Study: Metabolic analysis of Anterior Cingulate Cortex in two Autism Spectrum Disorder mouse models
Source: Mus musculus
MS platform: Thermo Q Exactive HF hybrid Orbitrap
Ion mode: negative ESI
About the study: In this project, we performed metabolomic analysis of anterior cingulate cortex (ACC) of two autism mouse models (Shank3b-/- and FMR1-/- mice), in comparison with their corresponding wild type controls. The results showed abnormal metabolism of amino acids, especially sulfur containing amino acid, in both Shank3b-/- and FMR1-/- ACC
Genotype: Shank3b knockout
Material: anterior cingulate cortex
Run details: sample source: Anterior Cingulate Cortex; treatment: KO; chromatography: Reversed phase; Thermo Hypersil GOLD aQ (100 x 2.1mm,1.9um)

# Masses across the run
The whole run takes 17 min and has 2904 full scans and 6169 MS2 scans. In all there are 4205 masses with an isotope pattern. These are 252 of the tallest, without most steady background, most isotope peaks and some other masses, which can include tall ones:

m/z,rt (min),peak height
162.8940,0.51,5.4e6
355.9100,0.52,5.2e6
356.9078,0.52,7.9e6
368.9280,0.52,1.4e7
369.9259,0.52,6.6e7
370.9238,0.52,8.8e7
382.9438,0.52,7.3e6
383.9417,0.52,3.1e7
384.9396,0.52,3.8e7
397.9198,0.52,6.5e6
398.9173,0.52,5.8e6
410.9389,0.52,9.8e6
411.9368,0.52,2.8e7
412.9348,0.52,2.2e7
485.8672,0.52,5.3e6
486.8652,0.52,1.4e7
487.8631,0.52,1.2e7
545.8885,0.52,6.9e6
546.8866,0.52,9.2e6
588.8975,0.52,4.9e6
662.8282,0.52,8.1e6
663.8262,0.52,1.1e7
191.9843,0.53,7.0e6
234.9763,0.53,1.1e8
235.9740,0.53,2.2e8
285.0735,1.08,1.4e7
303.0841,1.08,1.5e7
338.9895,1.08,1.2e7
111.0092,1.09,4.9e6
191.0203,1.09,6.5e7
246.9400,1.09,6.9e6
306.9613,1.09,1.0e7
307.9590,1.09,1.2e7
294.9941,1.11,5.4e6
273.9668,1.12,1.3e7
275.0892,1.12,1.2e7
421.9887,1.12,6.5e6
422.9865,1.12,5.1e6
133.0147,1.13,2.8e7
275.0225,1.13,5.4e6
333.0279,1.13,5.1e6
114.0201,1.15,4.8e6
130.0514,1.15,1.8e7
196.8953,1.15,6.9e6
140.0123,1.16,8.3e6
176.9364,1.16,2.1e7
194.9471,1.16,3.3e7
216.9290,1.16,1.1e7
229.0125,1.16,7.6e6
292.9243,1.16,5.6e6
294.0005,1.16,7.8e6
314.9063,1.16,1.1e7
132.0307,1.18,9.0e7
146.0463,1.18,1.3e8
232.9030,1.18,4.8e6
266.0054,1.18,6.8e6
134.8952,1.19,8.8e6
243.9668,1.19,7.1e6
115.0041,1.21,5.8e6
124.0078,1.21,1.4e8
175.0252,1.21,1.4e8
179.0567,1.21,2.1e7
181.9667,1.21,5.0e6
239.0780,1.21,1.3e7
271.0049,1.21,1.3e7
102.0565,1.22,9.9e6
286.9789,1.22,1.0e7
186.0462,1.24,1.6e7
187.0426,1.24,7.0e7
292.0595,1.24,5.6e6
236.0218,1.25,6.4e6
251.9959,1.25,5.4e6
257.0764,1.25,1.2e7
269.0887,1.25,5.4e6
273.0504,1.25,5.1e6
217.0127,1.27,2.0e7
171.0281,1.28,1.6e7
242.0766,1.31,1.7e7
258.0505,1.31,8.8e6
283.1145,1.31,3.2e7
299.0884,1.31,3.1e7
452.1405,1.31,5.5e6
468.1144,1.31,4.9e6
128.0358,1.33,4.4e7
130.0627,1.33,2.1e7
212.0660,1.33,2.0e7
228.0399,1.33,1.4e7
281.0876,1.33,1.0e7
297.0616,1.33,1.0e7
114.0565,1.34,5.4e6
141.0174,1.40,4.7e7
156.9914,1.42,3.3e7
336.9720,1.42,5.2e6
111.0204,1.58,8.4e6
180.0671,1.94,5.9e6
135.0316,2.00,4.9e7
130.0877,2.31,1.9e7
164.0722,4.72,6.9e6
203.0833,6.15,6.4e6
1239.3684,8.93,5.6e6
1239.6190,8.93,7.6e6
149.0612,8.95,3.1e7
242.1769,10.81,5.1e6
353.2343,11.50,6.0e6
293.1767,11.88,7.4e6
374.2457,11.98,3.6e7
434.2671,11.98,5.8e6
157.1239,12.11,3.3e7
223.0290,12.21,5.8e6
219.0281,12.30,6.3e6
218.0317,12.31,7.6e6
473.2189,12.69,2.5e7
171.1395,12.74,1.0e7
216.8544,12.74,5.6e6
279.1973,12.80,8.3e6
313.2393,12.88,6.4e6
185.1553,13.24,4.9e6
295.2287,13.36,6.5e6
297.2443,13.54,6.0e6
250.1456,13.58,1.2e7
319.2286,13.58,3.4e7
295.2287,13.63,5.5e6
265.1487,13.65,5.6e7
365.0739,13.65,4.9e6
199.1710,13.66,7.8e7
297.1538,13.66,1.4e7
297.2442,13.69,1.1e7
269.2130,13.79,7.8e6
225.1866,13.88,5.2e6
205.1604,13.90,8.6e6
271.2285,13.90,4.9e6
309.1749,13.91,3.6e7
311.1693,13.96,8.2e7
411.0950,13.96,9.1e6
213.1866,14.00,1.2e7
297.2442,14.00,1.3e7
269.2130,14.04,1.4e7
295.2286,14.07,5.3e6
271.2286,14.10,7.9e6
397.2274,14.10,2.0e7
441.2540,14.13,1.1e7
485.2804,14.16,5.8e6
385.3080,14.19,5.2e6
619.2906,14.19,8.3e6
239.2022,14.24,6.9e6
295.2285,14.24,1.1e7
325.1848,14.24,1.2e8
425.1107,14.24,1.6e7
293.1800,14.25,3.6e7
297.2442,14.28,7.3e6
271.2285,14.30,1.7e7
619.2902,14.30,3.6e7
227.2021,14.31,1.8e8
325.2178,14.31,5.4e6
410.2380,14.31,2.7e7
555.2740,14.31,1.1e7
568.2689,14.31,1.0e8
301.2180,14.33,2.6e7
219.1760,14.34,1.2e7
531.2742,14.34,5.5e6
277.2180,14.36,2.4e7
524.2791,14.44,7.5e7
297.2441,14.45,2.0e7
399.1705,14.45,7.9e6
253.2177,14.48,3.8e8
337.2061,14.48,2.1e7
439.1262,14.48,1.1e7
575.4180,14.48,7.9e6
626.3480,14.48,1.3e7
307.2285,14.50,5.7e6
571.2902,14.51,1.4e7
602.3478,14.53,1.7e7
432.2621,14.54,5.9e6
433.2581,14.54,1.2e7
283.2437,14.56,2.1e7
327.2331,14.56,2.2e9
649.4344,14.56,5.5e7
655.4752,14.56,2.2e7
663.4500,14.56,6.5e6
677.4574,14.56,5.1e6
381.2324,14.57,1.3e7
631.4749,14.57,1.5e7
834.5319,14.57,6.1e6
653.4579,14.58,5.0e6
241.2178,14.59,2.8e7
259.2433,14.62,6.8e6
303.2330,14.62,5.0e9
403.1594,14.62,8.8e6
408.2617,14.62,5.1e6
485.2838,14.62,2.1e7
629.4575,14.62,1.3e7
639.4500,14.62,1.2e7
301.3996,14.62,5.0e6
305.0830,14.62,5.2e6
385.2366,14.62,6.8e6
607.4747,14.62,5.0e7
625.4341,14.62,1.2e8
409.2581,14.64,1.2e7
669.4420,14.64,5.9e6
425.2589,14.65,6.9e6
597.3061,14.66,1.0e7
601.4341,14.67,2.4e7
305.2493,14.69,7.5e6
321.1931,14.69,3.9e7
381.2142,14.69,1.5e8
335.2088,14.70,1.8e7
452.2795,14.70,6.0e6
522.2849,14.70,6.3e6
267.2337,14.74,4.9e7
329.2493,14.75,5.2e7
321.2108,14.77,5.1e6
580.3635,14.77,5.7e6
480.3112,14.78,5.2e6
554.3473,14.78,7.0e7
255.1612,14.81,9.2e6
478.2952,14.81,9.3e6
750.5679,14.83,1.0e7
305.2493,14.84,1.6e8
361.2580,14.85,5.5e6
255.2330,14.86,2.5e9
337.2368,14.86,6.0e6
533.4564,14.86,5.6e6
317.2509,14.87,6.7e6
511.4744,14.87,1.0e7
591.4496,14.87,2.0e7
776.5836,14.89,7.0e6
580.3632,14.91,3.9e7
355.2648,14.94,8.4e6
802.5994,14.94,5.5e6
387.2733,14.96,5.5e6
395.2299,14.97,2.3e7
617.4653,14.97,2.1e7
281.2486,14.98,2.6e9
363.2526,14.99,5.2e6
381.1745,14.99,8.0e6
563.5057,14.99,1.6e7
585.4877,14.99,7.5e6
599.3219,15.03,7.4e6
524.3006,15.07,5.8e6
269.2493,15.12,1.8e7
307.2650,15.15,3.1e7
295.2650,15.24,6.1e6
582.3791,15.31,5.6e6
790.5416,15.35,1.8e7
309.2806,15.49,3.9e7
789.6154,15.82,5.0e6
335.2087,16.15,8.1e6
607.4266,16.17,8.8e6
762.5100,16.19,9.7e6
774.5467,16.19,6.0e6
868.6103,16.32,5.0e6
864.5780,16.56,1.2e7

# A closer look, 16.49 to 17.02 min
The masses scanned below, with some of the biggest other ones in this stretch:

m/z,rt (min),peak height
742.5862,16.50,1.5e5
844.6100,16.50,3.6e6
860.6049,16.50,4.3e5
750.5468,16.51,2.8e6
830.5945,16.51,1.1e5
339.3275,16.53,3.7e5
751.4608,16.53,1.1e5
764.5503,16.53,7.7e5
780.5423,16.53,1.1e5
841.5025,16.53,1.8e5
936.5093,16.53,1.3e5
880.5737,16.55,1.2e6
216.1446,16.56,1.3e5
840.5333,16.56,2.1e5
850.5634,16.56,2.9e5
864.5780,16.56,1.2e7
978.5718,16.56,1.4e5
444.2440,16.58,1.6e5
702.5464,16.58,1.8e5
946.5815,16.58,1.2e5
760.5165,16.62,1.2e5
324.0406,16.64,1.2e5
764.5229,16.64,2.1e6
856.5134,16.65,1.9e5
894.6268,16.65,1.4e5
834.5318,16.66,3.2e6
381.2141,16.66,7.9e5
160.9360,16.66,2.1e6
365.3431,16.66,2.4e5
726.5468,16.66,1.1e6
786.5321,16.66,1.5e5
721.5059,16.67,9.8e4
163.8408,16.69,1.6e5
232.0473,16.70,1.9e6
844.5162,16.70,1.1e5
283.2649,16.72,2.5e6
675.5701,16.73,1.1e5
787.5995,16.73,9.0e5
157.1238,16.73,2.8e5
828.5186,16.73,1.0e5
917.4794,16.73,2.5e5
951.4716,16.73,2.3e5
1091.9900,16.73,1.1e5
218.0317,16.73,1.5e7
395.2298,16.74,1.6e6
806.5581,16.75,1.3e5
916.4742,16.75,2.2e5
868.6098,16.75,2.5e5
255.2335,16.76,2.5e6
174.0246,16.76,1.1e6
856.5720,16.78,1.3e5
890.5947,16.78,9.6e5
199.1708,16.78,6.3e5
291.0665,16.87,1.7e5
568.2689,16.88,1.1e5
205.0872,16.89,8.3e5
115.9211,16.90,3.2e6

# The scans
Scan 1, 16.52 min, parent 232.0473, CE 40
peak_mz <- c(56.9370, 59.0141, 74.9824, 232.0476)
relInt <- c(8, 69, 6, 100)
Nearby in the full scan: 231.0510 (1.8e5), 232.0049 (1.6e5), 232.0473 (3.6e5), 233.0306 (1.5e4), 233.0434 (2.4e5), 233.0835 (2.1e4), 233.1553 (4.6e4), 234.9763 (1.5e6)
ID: Tentative composition C8H10NO7-. (p = 0.75).
Annotated peaks:
59.0141 C2H3O2-
232.0476 C8H10NO7- precursor
Structure candidates for C8H11NO7 [M-H]-, most likely first:
0.22 2,3-diacetyloxy-4-amino-4-oxobutanoic acid, CC(=O)OC(C(N)=O)C(OC(C)=O)C(=O)O
0.04 CC(=O)OC1COC2C(O[N+](=O)[O-])COC12
0.74 none of these

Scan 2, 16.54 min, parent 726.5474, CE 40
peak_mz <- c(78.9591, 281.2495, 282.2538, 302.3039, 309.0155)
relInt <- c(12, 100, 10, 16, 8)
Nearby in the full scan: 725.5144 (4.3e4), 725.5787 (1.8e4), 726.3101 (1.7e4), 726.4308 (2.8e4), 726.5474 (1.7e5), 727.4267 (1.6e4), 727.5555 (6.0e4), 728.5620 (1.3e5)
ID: Likely formula C41H78NO7P ([M-H]-, ion C41H77NO7P-). A better scan would help confirm this. (p = 0.75).
Annotated peaks:
78.9591 O3P-
281.2495 C18H33O2-

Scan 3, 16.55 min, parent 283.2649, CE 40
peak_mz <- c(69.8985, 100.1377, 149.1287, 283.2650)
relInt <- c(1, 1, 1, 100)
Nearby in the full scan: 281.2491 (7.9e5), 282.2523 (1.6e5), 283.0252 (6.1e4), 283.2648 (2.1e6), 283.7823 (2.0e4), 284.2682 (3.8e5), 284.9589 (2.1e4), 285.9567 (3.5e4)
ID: Tentative composition C18H35O2-. May be an in-source fragment.

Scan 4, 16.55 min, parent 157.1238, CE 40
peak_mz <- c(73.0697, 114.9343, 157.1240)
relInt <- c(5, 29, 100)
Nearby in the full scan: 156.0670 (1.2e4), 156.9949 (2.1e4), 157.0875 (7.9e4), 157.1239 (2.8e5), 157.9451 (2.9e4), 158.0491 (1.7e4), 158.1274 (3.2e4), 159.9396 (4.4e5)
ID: The ion is C9H17O2-. A better scan would help confirm this.

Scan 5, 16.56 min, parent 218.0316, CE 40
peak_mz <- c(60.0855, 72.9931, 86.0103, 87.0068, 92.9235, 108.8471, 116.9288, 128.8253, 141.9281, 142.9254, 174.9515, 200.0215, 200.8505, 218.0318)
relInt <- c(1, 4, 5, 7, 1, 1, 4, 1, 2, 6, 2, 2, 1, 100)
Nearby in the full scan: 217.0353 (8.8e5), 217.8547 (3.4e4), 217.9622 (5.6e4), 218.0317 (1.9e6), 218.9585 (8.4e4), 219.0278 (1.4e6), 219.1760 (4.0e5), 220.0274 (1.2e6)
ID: Likely inorganic or metal-containing ion. A better scan would help confirm this. (p = 0.78)

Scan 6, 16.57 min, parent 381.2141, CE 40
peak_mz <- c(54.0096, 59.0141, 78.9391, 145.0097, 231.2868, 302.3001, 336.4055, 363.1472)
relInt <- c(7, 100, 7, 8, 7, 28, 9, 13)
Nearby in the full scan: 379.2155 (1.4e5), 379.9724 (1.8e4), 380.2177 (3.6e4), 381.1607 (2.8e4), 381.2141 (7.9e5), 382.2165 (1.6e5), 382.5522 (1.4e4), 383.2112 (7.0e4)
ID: Tentative formulas, best first: C17H33O9- 0.28. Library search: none.

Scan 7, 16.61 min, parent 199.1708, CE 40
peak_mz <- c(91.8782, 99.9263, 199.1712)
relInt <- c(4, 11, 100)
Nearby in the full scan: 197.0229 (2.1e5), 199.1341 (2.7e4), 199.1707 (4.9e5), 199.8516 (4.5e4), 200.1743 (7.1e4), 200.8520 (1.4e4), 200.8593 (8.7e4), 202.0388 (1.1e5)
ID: The ion is C12H23O2-. A better scan would help confirm this.

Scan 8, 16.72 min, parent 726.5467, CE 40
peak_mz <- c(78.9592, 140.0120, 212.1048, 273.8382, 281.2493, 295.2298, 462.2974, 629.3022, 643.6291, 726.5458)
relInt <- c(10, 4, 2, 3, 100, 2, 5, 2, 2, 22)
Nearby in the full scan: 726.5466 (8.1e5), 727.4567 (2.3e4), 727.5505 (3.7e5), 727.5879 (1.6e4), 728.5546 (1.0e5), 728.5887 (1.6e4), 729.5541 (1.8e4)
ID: Lipid PE O-36:3 (C41H78NO7P, [M-H]-); chains and positions are not fixed. (p = 0.96).
Annotated peaks:
78.9592 O3P-
281.2493 C18H33O2-
726.5458 C41H77NO7P- precursor

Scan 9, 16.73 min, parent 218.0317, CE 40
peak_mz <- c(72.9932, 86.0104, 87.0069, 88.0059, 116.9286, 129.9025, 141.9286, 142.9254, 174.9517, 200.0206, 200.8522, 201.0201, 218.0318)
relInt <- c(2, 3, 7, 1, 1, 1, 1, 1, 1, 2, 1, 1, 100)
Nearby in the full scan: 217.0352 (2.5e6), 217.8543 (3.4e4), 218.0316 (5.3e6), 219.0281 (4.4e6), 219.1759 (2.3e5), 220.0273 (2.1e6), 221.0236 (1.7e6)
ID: Likely inorganic or metal-containing ion. A better scan would help confirm this. (p = 0.78)

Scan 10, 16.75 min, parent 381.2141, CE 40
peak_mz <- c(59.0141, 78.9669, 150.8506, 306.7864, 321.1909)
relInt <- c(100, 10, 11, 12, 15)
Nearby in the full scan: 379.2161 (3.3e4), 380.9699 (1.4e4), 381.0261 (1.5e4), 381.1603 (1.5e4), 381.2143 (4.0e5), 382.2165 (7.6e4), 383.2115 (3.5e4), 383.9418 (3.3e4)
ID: Tentative formulas, best first: C17H33O9- 0.53. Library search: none.

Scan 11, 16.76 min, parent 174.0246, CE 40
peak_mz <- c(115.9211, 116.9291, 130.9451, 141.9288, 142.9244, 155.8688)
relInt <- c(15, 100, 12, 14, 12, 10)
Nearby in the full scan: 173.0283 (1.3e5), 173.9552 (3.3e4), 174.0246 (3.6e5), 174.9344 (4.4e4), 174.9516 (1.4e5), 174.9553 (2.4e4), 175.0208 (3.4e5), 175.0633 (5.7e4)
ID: Likely inorganic or metal-containing ion. (p = 0.80)

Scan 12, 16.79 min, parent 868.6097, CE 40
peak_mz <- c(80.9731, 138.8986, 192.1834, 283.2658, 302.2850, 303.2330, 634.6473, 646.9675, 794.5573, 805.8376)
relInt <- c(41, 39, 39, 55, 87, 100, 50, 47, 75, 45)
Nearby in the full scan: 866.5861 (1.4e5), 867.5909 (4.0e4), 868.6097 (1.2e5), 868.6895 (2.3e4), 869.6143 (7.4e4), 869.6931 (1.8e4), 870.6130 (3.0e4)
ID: Likely the lipid PC 38:4 (C46H84NO8P, [M+CH3COO]-).

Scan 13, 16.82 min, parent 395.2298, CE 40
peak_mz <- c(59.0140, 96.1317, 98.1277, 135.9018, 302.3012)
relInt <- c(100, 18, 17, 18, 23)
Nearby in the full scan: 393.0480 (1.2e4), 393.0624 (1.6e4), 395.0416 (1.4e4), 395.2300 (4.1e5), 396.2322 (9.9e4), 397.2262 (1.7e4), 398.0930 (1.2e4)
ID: Tentative formulas, best first: C18H35O9- 0.17. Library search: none.

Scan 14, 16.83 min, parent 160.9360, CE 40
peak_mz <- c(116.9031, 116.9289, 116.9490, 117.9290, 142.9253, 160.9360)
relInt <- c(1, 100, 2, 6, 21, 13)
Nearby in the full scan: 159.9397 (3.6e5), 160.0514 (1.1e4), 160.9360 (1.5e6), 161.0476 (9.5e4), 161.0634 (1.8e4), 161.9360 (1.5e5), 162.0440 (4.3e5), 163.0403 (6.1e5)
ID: Likely inorganic or metal-containing ion. (p = 0.80)

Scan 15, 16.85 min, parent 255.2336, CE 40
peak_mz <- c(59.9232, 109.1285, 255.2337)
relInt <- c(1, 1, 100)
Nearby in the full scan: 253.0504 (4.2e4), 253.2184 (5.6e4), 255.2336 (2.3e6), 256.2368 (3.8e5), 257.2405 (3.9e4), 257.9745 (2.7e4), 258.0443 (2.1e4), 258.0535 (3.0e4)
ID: Tentative composition C16H31O2-. A better scan would help confirm this.

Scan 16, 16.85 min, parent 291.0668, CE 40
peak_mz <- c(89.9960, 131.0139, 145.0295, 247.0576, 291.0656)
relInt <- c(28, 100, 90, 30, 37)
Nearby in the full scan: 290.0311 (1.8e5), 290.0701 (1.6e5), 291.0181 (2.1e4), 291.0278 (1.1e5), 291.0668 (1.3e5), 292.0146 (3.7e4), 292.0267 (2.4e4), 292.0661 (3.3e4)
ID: Tentative composition C18H11O4-. (p = 0.73) The spectrum may be mixed.
Annotated peaks:
145.0295 C9H5O2-
291.0656 C18H11O4- precursor

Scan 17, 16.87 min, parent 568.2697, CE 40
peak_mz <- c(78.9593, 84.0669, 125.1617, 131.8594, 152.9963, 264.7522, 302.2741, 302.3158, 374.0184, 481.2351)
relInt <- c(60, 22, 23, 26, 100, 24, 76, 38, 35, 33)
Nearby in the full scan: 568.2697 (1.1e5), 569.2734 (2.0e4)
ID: Tentatively the lipid LPS 22:6 (C28H44NO9P, [M-H]-).

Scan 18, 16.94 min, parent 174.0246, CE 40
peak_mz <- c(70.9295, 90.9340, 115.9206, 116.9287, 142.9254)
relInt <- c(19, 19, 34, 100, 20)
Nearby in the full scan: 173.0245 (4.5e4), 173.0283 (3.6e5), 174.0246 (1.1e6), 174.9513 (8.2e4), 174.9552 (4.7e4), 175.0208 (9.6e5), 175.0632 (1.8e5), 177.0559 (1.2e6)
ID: Likely inorganic or metal-containing ion. (p = 0.80)

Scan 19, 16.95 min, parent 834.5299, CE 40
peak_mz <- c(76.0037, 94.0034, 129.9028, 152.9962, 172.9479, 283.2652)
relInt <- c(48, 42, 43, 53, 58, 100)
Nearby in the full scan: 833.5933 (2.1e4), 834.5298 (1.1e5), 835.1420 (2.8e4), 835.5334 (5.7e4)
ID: Tentatively the lipid PS 40:6 (C46H78NO10P, [M-H]-). A better scan would help confirm this. (p = 0.64).
Annotated peaks:
76.0037 CH2NO3-
152.9962 C3H6O5P-
283.2652 C18H35O2-

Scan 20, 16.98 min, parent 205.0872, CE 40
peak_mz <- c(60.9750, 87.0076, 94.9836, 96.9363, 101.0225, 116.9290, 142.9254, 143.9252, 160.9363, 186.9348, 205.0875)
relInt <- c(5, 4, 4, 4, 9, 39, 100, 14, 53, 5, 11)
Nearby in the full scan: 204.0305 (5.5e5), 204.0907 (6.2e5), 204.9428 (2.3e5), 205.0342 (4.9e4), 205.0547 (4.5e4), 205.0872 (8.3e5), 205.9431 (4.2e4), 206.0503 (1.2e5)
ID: Likely inorganic or metal-containing ion. (p = 0.80)

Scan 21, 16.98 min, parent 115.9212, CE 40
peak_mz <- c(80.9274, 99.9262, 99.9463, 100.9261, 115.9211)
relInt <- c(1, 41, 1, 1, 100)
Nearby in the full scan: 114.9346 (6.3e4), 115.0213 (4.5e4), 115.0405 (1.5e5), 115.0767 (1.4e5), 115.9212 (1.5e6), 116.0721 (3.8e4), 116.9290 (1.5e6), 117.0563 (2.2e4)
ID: Likely inorganic or metal-containing ion. (p = 0.65)

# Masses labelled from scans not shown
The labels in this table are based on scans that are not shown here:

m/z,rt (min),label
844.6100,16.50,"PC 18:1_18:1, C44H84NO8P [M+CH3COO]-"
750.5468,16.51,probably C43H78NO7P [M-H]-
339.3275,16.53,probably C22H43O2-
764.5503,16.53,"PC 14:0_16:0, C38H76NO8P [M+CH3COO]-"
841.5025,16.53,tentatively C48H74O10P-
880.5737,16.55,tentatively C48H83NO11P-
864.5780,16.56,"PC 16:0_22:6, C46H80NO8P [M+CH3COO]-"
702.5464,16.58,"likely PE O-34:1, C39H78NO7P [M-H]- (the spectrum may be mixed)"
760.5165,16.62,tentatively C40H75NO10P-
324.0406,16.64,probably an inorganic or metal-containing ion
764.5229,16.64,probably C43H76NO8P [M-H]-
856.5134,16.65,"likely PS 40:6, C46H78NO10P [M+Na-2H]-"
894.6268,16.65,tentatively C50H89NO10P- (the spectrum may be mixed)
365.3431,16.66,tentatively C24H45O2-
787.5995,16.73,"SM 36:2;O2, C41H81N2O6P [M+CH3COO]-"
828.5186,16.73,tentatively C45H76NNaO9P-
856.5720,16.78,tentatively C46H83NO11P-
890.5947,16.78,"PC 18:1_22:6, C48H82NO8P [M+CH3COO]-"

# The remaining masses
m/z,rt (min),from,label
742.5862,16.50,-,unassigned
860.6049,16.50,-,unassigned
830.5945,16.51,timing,probably [M+HCOO]- of the molecule that gives 844.6100 (PC 18:1_18:1)
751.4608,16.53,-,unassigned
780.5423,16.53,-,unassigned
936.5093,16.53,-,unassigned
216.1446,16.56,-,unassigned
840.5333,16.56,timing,probably [M+Cl]- of the molecule that gives 864.5780 (PC 16:0_22:6)
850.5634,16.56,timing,probably [M+HCOO]- of the molecule that gives 864.5780 (PC 16:0_22:6)
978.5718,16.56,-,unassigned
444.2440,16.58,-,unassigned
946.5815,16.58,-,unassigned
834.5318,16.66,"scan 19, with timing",probably [M-H]- of the molecule that gives 856.5134 (likely PS 40:6)
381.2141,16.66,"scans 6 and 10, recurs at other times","unassigned (perhaps background, or a peak's tail)"
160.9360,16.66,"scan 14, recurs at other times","probably an inorganic or metal-containing ion (perhaps background, or a peak's tail)"
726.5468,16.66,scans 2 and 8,"PE O-36:3, C41H78NO7P [M-H]-"
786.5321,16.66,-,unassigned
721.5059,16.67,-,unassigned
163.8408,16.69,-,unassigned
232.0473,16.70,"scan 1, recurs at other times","tentatively C8H10NO7- (perhaps background, or a peak's tail)"
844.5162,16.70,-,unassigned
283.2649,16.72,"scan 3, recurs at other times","tentatively C18H35O2- (perhaps background, or a peak's tail)"
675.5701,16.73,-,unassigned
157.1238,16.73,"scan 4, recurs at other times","probably C9H17O2- (perhaps background, or a peak's tail)"
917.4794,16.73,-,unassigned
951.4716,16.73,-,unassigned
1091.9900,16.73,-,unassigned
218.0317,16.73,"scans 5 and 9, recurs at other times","probably an inorganic or metal-containing ion (perhaps background, or a peak's tail)"
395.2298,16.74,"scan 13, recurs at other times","unassigned (perhaps background, or a peak's tail)"
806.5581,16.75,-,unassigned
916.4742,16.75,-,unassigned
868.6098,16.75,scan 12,"likely PC 38:4, C46H84NO8P [M+CH3COO]-"
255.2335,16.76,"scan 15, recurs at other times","tentatively C16H31O2- (perhaps background, or a peak's tail)"
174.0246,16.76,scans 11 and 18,probably an inorganic or metal-containing ion
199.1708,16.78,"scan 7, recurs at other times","probably C12H23O2- (perhaps background, or a peak's tail)"
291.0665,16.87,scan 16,tentatively C18H11O4- (the spectrum may be mixed)
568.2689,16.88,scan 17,"tentatively LPS 22:6, C28H44NO9P [M-H]-"
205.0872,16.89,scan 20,probably an inorganic or metal-containing ion
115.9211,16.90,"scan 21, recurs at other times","probably an inorganic or metal-containing ion (perhaps background, or a peak's tail)"

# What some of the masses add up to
- At 16.50 min, 2 masses probably come from one molecule, PC 18:1_18:1 (C44H84NO8P): 844.6100 [M+CH3COO]- and 830.5945 [M+HCOO]-.
- At 16.56 min, 3 masses probably come from one molecule, PC 16:0_22:6 (C46H80NO8P): 864.5780 [M+CH3COO]-, 850.5634 [M+HCOO]- and 840.5333 [M+Cl]-.
- At 16.65 min, 2 masses probably come from one molecule, likely PS 40:6 (C46H78NO10P): 856.5134 [M+Na-2H]- and 834.5318 [M-H]-.